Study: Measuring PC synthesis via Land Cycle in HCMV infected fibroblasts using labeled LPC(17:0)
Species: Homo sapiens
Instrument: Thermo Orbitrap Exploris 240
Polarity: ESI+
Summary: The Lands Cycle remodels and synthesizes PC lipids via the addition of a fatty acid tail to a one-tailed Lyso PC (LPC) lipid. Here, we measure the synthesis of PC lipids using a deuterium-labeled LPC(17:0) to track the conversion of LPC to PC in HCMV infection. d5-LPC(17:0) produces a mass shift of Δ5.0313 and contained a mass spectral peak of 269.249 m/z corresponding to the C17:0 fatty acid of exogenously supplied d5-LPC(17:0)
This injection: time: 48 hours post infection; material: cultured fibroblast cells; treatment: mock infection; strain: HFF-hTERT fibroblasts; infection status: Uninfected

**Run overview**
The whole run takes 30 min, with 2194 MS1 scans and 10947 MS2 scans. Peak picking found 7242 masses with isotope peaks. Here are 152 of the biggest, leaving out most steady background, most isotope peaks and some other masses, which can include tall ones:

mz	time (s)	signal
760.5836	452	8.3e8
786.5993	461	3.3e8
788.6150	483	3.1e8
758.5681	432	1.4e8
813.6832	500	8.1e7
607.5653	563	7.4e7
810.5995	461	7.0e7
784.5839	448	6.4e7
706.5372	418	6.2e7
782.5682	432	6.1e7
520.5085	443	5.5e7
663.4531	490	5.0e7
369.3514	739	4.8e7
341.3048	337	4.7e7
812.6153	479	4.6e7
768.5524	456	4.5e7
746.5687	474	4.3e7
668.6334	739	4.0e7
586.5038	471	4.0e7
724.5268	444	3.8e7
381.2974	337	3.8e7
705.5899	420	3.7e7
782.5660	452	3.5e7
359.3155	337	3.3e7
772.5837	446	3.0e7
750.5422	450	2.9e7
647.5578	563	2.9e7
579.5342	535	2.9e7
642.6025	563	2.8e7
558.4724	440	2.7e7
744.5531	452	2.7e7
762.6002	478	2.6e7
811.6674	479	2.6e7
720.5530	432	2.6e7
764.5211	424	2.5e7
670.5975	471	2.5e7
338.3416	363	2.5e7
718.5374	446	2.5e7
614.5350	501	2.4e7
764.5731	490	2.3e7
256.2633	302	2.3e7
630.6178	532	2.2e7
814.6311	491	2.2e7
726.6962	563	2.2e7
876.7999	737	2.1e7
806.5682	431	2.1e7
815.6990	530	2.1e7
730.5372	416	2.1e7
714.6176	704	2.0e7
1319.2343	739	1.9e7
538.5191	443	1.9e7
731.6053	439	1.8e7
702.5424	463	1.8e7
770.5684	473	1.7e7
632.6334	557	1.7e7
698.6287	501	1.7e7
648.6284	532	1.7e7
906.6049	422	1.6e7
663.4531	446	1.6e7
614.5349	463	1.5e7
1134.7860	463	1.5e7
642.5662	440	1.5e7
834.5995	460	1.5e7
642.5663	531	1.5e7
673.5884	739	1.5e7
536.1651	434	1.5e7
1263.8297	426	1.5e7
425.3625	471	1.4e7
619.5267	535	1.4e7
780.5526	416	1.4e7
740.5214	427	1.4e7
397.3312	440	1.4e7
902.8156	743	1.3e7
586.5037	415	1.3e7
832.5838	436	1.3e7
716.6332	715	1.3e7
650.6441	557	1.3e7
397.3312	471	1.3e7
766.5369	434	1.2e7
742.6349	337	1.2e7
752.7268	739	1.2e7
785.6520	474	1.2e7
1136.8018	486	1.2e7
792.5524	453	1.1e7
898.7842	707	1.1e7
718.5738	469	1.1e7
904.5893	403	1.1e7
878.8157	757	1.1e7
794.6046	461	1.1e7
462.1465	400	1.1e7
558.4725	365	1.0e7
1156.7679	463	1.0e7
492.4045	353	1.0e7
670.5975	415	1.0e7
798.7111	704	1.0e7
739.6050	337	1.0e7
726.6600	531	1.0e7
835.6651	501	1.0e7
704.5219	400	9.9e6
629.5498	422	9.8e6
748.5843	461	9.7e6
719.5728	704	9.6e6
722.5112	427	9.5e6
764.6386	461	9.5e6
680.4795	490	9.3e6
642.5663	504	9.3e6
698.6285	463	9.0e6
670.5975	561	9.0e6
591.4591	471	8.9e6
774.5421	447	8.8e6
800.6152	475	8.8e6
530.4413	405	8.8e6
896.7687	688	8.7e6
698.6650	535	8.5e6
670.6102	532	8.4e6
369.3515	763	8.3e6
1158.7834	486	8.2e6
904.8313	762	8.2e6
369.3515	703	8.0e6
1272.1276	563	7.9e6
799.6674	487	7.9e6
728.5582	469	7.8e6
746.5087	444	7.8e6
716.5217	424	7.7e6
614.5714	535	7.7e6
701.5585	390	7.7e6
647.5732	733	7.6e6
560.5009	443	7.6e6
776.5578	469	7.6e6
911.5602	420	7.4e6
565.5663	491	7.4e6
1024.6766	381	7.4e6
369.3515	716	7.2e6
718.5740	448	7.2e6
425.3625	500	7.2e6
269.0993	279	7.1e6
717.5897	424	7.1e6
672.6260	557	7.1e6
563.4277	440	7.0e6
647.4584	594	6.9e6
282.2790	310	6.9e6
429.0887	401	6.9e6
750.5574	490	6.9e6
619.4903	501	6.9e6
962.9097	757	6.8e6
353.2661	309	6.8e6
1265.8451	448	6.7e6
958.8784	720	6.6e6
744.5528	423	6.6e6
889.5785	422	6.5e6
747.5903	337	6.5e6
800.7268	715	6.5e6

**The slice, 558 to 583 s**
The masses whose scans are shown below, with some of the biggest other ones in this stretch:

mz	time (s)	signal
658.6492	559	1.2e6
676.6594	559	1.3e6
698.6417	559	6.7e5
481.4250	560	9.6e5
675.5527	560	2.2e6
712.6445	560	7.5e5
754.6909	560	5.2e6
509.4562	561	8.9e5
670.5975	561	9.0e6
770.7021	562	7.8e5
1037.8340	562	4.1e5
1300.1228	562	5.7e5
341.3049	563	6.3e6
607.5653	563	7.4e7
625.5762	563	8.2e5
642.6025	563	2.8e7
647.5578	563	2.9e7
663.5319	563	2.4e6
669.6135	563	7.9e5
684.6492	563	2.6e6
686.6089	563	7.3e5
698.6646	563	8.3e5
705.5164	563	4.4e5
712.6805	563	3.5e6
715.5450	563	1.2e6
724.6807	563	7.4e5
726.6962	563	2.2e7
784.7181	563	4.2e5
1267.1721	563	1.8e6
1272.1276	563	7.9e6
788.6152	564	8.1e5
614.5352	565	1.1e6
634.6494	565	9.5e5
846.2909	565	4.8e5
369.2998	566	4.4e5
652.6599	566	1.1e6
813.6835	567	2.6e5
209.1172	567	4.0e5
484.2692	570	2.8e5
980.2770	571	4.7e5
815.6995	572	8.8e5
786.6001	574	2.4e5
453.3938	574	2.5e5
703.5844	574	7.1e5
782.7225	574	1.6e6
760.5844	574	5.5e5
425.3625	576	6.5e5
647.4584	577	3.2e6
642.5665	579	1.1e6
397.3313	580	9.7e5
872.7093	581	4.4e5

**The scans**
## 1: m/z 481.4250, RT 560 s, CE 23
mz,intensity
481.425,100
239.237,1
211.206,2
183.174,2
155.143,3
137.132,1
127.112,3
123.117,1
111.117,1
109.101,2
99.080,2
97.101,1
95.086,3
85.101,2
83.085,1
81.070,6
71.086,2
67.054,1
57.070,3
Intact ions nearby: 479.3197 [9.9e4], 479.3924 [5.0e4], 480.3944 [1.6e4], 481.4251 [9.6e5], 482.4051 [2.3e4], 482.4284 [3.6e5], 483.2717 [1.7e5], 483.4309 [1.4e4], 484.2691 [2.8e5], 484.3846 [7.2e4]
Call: The ion is C30H57O4+. Likely class: Glycerolipids. May be an in-source fragment.
Peak formulas, by exact mass: 57.070 C4H9+; 67.054 C5H7+; 71.086 C5H11+; 81.070 C6H9+; 83.085 C6H11+; 85.101 C6H13+; 95.086 C7H11+; 97.101 C7H13+; 99.080 C6H11O+; 109.101 C8H13+; 111.117 C8H15+; 123.117 C9H15+; 127.112 C8H15O+; 137.132 C10H17+; 155.143 C10H19O+; 183.174 C12H23O+; 211.206 C14H27O+; 239.237 C16H31O+; 481.425 C30H57O4+ (precursor)

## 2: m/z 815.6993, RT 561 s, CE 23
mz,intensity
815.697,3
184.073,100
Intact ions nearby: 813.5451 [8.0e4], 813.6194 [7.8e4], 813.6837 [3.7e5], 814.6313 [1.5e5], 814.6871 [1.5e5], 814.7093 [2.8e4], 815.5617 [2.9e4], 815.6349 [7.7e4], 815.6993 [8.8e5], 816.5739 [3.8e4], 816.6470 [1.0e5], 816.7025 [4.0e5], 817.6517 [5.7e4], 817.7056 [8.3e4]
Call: Level 3: SM 42:1;O2 | C47H95N2O6P | [M+H]+. Only the total of carbons and double bonds is known.
Peak formulas, by exact mass: 184.073 C5H15NO4P+; 815.697 C47H96N2O6P+ (precursor)

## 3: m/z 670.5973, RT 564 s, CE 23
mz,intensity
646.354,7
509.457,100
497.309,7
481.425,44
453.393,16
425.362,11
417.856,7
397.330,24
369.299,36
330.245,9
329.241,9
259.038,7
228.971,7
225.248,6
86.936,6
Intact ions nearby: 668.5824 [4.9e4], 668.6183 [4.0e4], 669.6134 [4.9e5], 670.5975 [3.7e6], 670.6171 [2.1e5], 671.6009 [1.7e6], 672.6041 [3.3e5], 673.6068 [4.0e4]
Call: Best ion formula, uncertain: C40H80NO6+.
Peak formulas, by exact mass: 369.299 C22H41O4+; 397.330 C24H45O4+; 425.362 C26H49O4+; 453.393 C28H53O4+; 481.425 C30H57O4+; 509.457 C32H61O4+

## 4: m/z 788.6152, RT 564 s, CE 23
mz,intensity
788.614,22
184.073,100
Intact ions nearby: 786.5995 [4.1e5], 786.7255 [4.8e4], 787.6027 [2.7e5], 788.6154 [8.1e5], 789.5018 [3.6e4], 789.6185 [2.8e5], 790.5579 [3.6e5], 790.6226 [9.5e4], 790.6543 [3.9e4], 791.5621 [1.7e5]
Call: Lipid PC 36:1 (C44H86NO8P, [M+H]+); chains and positions are not fixed.
Peak formulas, by exact mass: 184.073 C5H15NO4P+; 788.614 C44H87NO8P+ (precursor)

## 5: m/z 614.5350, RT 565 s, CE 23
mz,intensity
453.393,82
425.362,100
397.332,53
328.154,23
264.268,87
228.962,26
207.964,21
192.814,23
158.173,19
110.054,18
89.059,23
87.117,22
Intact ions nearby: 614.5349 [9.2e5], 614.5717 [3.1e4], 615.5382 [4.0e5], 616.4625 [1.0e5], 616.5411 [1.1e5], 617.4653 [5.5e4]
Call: The ion is C36H72NO6+. Likely class: Glycerolipids.
Peak formulas, by exact mass: 87.117 C6H15+; 264.268 C18H34N+; 397.332 C24H45O4+; 425.362 C26H49O4+; 453.393 C28H53O4+

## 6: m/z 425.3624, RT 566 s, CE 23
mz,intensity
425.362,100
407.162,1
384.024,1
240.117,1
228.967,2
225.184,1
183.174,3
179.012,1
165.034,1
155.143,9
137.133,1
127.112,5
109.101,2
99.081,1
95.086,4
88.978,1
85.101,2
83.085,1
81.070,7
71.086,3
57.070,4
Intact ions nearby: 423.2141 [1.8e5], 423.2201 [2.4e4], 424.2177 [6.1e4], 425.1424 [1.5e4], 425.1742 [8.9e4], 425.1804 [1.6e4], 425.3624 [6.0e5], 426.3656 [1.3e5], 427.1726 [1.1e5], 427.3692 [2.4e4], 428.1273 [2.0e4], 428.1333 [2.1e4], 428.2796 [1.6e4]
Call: The ion is C26H49O4+. May be an in-source fragment.
Peak formulas, by exact mass: 57.070 C4H9+; 71.086 C5H11+; 81.070 C6H9+; 83.085 C6H11+; 85.101 C6H13+; 95.086 C7H11+; 99.081 C6H11O+; 109.101 C8H13+; 127.112 C8H15O+; 137.133 C10H17+; 155.143 C10H19O+; 183.174 C12H23O+; 225.184 C14H25O2+; 425.362 C26H49O4+ (precursor)

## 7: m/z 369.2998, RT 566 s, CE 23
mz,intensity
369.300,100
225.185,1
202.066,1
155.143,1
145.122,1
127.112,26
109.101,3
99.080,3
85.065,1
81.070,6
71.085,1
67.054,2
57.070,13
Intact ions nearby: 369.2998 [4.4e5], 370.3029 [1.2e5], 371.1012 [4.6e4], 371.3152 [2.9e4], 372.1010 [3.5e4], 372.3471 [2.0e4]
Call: The ion is C22H41O4+. Likely class: Fatty Acyls.
Peak formulas, by exact mass: 57.070 C4H9+; 67.054 C5H7+; 81.070 C6H9+; 99.080 C6H11O+; 109.101 C8H13+; 127.112 C8H15O+; 369.300 C22H41O4+ (precursor)

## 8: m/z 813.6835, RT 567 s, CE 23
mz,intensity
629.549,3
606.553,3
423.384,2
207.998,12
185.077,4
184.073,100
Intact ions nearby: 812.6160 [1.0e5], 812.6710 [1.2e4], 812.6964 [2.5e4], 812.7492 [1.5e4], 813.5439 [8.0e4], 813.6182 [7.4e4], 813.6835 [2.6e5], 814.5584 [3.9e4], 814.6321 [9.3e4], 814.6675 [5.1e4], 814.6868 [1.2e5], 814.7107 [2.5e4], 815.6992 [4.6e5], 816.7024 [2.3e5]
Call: SM 42:2;O2, C47H93N2O6P, [M+H]+; sphingomyelin by its class-specific fragments.
Peak formulas, by exact mass: 184.073 C5H15NO4P+

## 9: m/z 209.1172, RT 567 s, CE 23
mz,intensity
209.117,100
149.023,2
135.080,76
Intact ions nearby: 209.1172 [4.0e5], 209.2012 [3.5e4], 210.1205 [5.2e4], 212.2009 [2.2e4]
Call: The ion is C12H17O3+.
Peak formulas, by exact mass: 135.080 C9H11O+ (C3H6O2 lost); 209.117 C12H17O3+ (precursor)

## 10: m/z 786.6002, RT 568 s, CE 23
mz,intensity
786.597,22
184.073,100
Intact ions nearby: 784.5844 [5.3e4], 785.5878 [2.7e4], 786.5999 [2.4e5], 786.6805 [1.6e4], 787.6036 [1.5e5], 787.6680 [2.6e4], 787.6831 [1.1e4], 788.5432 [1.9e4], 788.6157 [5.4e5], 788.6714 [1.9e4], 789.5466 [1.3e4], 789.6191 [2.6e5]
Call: Fragments are those of a phosphatidylcholine. Mass fits PC 36:2, C44H84NO8P, as [M+H]+. Sum composition; the individual chains are not resolved.
Peak formulas, by exact mass: 184.073 C5H15NO4P+; 786.597 C44H85NO8P+ (precursor)

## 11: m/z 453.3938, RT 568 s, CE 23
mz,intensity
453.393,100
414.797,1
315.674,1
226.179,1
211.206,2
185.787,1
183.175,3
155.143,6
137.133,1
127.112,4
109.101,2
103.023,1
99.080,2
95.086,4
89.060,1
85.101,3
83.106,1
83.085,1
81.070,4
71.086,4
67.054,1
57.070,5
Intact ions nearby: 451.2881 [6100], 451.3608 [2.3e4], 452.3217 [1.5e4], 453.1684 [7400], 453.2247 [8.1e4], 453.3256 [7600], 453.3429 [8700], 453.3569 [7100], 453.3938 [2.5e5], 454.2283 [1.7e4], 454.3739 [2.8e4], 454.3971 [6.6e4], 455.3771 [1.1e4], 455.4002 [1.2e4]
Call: The ion is C28H53O4+. May be an in-source fragment.
Peak formulas, by exact mass: 57.070 C4H9+; 67.054 C5H7+; 71.086 C5H11+; 81.070 C6H9+; 83.085 C6H11+; 85.101 C6H13+; 95.086 C7H11+; 99.080 C6H11O+; 109.101 C8H13+; 127.112 C8H15O+; 137.133 C10H17+; 155.143 C10H19O+; 183.175 C12H23O+; 211.206 C14H27O+; 453.393 C28H53O4+ (precursor)

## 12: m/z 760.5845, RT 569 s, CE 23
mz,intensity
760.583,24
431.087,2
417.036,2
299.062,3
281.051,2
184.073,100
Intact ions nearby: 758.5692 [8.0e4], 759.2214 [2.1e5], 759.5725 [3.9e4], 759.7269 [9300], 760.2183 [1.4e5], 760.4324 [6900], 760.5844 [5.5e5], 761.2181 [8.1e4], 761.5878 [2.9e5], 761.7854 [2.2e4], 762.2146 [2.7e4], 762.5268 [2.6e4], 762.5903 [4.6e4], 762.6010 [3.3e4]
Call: [M+H]+ of PC 34:1, C42H82NO8P (rule-based lipid annotation).
Peak formulas, by exact mass: 184.073 C5H15NO4P+; 760.583 C42H83NO8P+ (precursor)

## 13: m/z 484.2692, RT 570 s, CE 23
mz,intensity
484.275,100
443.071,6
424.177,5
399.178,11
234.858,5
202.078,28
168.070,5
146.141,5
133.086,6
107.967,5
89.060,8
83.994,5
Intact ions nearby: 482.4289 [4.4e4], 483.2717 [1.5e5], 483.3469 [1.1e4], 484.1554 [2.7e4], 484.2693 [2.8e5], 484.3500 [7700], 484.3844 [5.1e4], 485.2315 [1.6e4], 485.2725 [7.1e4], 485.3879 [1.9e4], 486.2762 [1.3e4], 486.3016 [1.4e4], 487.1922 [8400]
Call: No annotation.

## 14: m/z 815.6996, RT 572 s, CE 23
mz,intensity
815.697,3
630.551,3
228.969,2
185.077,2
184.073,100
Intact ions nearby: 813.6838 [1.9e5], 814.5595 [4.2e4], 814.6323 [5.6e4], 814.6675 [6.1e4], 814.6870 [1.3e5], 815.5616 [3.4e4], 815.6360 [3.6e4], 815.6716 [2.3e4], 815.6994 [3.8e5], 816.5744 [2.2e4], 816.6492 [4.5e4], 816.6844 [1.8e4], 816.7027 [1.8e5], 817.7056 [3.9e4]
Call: Lipid: SM 42:1;O2 (C47H95N2O6P, [M+H]+).
Peak formulas, by exact mass: 184.073 C5H15NO4P+; 815.697 C47H96N2O6P+ (precursor)

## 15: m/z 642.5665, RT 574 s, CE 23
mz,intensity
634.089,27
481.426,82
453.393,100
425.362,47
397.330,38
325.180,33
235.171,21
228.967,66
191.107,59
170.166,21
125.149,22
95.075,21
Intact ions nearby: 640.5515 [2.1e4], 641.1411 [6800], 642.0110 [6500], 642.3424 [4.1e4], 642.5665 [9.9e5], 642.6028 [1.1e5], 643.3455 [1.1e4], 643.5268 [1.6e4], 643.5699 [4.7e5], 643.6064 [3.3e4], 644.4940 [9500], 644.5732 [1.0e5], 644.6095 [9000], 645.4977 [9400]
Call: C38H76NO6+; most likely C38H72O6 as [M+NH4]+. No structure assigned. Likely class: Glycerolipids.
Peak formulas, by exact mass: 191.107 C12H15O2+; 397.330 C24H45O4+; 425.362 C26H49O4+; 453.393 C28H53O4+; 481.426 C30H57O4+

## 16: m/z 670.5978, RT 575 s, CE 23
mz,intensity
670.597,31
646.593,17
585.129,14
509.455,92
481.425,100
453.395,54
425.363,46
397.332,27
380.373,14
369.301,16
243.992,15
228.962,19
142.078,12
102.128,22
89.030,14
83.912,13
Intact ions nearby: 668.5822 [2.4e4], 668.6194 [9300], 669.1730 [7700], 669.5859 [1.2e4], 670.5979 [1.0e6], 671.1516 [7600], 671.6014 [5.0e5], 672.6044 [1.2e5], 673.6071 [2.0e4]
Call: The ion is C40H80NO6+. Likely class: Glycerolipids.
Peak formulas, by exact mass: 142.078 C11H10+•; 369.301 C22H41O4+; 397.332 C24H45O4+; 425.363 C26H49O4+; 453.395 C28H53O4+; 481.425 C30H57O4+; 509.455 C32H61O4+; 670.597 C40H80NO6+ (precursor)

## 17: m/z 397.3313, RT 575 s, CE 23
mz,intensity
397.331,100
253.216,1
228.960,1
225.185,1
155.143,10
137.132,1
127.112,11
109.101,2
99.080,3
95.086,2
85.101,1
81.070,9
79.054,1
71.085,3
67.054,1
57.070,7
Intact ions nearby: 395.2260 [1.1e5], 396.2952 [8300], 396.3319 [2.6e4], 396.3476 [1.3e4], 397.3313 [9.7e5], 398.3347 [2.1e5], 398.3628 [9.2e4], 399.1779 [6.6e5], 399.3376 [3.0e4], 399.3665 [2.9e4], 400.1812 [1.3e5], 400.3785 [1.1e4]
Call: The ion is C24H45O4+. Likely class: Fatty Acyls. May be an in-source fragment.
Peak formulas, by exact mass: 57.070 C4H9+; 67.054 C5H7+; 71.085 C5H11+; 79.054 C6H7+; 81.070 C6H9+; 85.101 C6H13+; 95.086 C7H11+; 99.080 C6H11O+; 109.101 C8H13+; 127.112 C8H15O+; 137.132 C10H17+; 155.143 C10H19O+; 225.185 C14H25O2+; 253.216 C16H29O2+; 397.331 C24H45O4+ (precursor)

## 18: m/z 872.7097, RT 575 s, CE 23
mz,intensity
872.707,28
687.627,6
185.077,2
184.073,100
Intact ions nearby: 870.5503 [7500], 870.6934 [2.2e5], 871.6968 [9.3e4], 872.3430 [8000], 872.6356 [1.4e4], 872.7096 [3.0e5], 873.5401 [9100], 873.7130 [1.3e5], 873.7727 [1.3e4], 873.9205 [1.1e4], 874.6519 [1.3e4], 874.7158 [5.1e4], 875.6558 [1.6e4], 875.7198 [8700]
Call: Lipid: PC 42:1 (C50H98NO8P, [M+H]+). Only the total of carbons and double bonds is known.
Peak formulas, by exact mass: 184.073 C5H15NO4P+; 687.627 C45H83O4+; 872.707 C50H99NO8P+ (precursor)

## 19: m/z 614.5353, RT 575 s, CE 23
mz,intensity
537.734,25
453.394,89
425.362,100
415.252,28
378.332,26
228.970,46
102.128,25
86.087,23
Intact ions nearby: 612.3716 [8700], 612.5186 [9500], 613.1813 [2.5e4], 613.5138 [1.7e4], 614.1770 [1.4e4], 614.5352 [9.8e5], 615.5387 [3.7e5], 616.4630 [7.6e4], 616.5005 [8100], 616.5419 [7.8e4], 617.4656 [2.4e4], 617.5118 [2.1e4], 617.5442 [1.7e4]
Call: The ion is C36H72NO6+. Likely class: Glycerolipids.
Peak formulas, by exact mass: 425.362 C26H49O4+; 453.394 C28H53O4+

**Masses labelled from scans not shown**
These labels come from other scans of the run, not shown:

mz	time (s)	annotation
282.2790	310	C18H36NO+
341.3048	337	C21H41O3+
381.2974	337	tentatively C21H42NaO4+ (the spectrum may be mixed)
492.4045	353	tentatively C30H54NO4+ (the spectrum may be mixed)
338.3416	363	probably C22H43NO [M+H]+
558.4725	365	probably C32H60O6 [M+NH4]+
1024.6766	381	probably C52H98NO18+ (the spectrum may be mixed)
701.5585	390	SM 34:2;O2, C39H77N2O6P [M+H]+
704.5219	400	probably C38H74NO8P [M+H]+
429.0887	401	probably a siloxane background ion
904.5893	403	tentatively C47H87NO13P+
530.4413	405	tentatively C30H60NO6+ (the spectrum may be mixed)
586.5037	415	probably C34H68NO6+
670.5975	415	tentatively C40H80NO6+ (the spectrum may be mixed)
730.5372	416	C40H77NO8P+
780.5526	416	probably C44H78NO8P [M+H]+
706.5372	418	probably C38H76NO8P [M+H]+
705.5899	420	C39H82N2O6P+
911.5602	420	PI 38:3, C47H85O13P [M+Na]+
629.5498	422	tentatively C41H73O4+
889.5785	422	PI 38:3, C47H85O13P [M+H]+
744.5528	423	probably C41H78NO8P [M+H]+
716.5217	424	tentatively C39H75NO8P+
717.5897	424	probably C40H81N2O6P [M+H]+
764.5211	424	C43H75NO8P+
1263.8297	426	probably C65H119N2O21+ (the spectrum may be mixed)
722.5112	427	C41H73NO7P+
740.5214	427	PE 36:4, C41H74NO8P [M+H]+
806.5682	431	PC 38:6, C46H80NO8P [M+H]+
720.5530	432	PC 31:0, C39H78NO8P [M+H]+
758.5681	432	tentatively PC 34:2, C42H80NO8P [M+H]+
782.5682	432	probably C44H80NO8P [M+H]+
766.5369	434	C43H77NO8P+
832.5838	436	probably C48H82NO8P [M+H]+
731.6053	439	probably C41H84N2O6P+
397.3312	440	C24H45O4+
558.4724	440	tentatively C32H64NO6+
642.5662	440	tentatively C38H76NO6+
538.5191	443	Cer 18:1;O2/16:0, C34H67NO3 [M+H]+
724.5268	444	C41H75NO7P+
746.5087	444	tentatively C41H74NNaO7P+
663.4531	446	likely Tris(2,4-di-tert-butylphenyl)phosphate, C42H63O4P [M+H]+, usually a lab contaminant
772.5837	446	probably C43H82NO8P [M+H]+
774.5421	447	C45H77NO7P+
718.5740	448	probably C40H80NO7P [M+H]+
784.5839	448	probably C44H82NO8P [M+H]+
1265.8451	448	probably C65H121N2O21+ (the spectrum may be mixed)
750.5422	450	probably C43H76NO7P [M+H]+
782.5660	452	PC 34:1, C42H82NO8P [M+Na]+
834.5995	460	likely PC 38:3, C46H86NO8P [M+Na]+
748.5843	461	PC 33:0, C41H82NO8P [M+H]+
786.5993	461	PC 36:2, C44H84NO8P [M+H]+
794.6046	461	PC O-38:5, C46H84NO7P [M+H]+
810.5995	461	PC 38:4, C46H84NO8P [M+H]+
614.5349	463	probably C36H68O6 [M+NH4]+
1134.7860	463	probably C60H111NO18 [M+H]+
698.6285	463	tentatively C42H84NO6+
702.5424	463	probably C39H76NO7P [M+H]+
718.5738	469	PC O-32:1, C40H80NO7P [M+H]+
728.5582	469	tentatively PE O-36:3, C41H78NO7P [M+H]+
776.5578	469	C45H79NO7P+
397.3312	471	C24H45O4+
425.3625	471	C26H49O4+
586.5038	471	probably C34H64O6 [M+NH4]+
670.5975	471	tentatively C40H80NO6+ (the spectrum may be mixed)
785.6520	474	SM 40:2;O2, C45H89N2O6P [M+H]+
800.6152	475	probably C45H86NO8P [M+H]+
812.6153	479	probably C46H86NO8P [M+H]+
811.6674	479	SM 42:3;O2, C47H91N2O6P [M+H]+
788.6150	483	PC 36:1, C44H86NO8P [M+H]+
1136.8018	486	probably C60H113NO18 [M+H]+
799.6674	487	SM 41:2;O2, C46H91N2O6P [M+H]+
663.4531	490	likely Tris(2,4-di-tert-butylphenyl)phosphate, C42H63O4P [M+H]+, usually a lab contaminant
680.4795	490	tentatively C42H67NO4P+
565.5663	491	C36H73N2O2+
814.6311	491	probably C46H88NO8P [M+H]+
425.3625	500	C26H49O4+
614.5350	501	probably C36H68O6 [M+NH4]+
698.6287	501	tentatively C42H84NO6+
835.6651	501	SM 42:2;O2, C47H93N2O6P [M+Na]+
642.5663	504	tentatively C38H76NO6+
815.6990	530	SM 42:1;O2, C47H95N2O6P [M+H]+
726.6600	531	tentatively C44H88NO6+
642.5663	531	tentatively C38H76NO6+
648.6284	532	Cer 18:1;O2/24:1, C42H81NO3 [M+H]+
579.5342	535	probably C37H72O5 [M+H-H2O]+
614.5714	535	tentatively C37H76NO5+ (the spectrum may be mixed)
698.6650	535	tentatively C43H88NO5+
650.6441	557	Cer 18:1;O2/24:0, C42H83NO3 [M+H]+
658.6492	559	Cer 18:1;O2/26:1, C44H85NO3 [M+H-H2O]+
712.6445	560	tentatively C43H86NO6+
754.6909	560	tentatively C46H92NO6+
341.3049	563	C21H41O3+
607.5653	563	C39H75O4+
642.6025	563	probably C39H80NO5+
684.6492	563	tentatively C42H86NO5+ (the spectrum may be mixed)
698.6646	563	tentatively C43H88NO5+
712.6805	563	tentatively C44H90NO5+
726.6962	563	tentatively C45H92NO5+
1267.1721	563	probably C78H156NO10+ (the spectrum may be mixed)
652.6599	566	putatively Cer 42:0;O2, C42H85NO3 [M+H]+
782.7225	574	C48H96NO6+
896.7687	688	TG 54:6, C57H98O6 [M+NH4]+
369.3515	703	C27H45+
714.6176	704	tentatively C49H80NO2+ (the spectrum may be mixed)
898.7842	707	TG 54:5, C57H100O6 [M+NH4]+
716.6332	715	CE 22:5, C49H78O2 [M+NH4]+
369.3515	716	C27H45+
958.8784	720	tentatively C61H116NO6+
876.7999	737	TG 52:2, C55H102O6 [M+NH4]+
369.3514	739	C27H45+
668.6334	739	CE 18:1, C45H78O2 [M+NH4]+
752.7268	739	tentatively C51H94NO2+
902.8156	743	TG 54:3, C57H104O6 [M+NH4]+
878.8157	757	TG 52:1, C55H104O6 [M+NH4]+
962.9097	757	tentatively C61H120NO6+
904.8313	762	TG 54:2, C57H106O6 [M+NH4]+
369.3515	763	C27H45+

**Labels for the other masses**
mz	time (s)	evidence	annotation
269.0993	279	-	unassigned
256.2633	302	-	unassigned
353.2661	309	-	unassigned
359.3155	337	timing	probably [M+H]+ of the molecule that gives 381.2974 (tentatively C21H42O4)
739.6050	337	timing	probably [2M+Na]+ of the molecule that gives 381.2974 (tentatively C21H42O4)
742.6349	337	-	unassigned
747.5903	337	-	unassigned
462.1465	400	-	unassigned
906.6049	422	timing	probably [M+NH4]+ of the molecule that gives 889.5785 (PI 38:3)
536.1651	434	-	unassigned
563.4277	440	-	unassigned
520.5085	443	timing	probably [M+H-H2O]+ of the molecule that gives 538.5191 (Cer 18:1;O2/16:0)
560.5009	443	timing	probably [M+Na]+ of the molecule that gives 538.5191 (Cer 18:1;O2/16:0)
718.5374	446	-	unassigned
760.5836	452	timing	probably [M+H]+ of the molecule that gives 782.5660 (PC 34:1)
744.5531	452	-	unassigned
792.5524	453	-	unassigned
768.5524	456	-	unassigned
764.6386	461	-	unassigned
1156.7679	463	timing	probably [M+Na]+ of the molecule that gives 1134.7860 (C60H111NO18)
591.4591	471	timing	probably [M+Na]+ of the molecule that gives 586.5038 (C34H64O6)
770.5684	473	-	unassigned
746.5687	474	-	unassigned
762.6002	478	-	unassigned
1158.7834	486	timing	probably [M+Na]+ of the molecule that gives 1136.8018 (C60H113NO18)
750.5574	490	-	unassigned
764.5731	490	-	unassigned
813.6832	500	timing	probably [M+H]+ of the molecule that gives 835.6651 (SM 42:2;O2)
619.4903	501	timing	probably [M+Na]+ of the molecule that gives 614.5350 (C36H68O6)
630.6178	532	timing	probably [M+H-H2O]+ of the molecule that gives 648.6284 (Cer 18:1;O2/24:1)
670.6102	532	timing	probably [M+Na]+ of the molecule that gives 648.6284 (Cer 18:1;O2/24:1)
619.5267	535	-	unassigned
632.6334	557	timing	probably [M+H-H2O]+ of the molecule that gives 650.6441 (Cer 18:1;O2/24:0)
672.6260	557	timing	probably [M+Na]+ of the molecule that gives 650.6441 (Cer 18:1;O2/24:0)
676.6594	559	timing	probably [M+H]+ of the molecule that gives 658.6492 (Cer 18:1;O2/26:1)
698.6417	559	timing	probably [M+Na]+ of the molecule that gives 658.6492 (Cer 18:1;O2/26:1)
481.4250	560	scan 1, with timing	C30H57O4+, probably an in-source fragment of the molecule that gives 670.5975 (tentatively C40H80NO6+)
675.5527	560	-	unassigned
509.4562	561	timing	probably an in-source fragment of the molecule that gives 670.5975 (tentatively C40H80NO6+)
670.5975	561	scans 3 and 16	tentatively C40H80NO6+
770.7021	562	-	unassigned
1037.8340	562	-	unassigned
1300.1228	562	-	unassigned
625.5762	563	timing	probably [M+H]+ of the molecule that gives 642.6025 (C39H76O5)
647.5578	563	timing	probably [M+Na]+ of the molecule that gives 642.6025 (C39H76O5)
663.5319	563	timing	probably [M+K]+ of the molecule that gives 642.6025 (C39H76O5)
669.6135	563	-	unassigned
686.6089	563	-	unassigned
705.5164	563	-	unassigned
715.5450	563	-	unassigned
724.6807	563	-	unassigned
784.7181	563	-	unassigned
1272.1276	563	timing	probably [2M+Na]+ of the molecule that gives 642.6025 (C39H76O5)
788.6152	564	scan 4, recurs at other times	PC 36:1, C44H86NO8P [M+H]+ (perhaps background, or a peak's tail)
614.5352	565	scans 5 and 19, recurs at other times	C36H72NO6+ (perhaps background, or a peak's tail)
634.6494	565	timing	probably [M+H-H2O]+ of the molecule that gives 652.6599 (putatively Cer 42:0;O2)
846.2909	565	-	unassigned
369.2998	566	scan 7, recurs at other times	C22H41O4+ (perhaps background, or a peak's tail)
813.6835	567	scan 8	SM 42:2;O2, C47H93N2O6P [M+H]+
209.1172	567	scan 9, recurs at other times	C12H17O3+ (perhaps background, or a peak's tail)
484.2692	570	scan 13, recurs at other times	unassigned (perhaps background, or a peak's tail)
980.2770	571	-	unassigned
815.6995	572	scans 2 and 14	SM 42:1;O2, C47H95N2O6P [M+H]+
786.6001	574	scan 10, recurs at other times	PC 36:2, C44H84NO8P [M+H]+ (perhaps background, or a peak's tail)
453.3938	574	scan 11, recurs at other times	C28H53O4+ (perhaps background, or a peak's tail)
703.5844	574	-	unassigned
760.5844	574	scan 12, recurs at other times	PC 34:1, C42H82NO8P [M+H]+ (perhaps background, or a peak's tail)
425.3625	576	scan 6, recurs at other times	C26H49O4+ (perhaps background, or a peak's tail)
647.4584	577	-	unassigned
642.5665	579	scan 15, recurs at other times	probably C38H72O6 [M+NH4]+ (perhaps background, or a peak's tail)
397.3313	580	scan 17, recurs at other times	C24H45O4+ (perhaps background, or a peak's tail)
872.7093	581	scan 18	PC 42:1, C50H98NO8P [M+H]+
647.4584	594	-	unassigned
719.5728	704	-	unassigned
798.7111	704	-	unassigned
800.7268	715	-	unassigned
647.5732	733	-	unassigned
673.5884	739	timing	probably [M+Na]+ of the molecule that gives 668.6334 (CE 18:1)
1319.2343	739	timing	probably [2M+NH4]+ of the molecule that gives 668.6334 (CE 18:1)

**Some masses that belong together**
- At 337 s, 3 masses probably come from one molecule, C21H42O4: 381.2974 [M+Na]+, 359.3155 [M+H]+ and 739.6050 [2M+Na]+.
- At 422 s, 2 masses probably come from one molecule, PI 38:3 (C47H85O13P): 889.5785 [M+H]+ and 906.6049 [M+NH4]+.
- At 443 s, 3 masses probably come from one molecule, Cer 18:1;O2/16:0 (C34H67NO3): 538.5191 [M+H]+, 560.5009 [M+Na]+ and 520.5085 [M+H-H2O]+.
- At 452 s, 2 masses probably come from one molecule, PC 34:1 (C42H82NO8P): 782.5660 [M+Na]+ and 760.5836 [M+H]+.
- At 463 s, 2 masses probably come from one molecule, C60H111NO18: 1134.7860 [M+H]+ and 1156.7679 [M+Na]+.
- At 471 s, 2 masses probably come from one molecule, C34H64O6: 586.5038 [M+NH4]+ and 591.4591 [M+Na]+.
- At 486 s, 2 masses probably come from one molecule, C60H113NO18: 1136.8018 [M+H]+ and 1158.7834 [M+Na]+.
- At 501 s, 2 masses probably come from one molecule, SM 42:2;O2 (C47H93N2O6P): 835.6651 [M+Na]+ and 813.6832 [M+H]+.
- At 501 s, 2 masses probably come from one molecule, C36H68O6: 614.5350 [M+NH4]+ and 619.4903 [M+Na]+.
- At 532 s, 3 masses probably come from one molecule, Cer 18:1;O2/24:1 (C42H81NO3): 648.6284 [M+H]+, 670.6102 [M+Na]+ and 630.6178 [M+H-H2O]+.
- At 557 s, 3 masses probably come from one molecule, Cer 18:1;O2/24:0 (C42H83NO3): 650.6441 [M+H]+, 672.6260 [M+Na]+ and 632.6334 [M+H-H2O]+.
- At 559 s, 3 masses probably come from one molecule, Cer 18:1;O2/26:1 (C44H85NO3): 658.6492 [M+H-H2O]+, 676.6594 [M+H]+ and 698.6417 [M+Na]+.
- At 563 s, 5 masses probably come from one molecule, C39H76O5: 642.6025 [M+NH4]+, 625.5762 [M+H]+, 647.5578 [M+Na]+, 663.5319 [M+K]+ and 1272.1276 [2M+Na]+.
- At 566 s, 2 masses probably come from one molecule, putatively Cer 42:0;O2 (C42H85NO3): 652.6599 [M+H]+ and 634.6494 [M+H-H2O]+.
- At 739 s, 3 masses probably come from one molecule, CE 18:1 (C45H78O2): 668.6334 [M+NH4]+, 673.5884 [M+Na]+ and 1319.2343 [2M+NH4]+.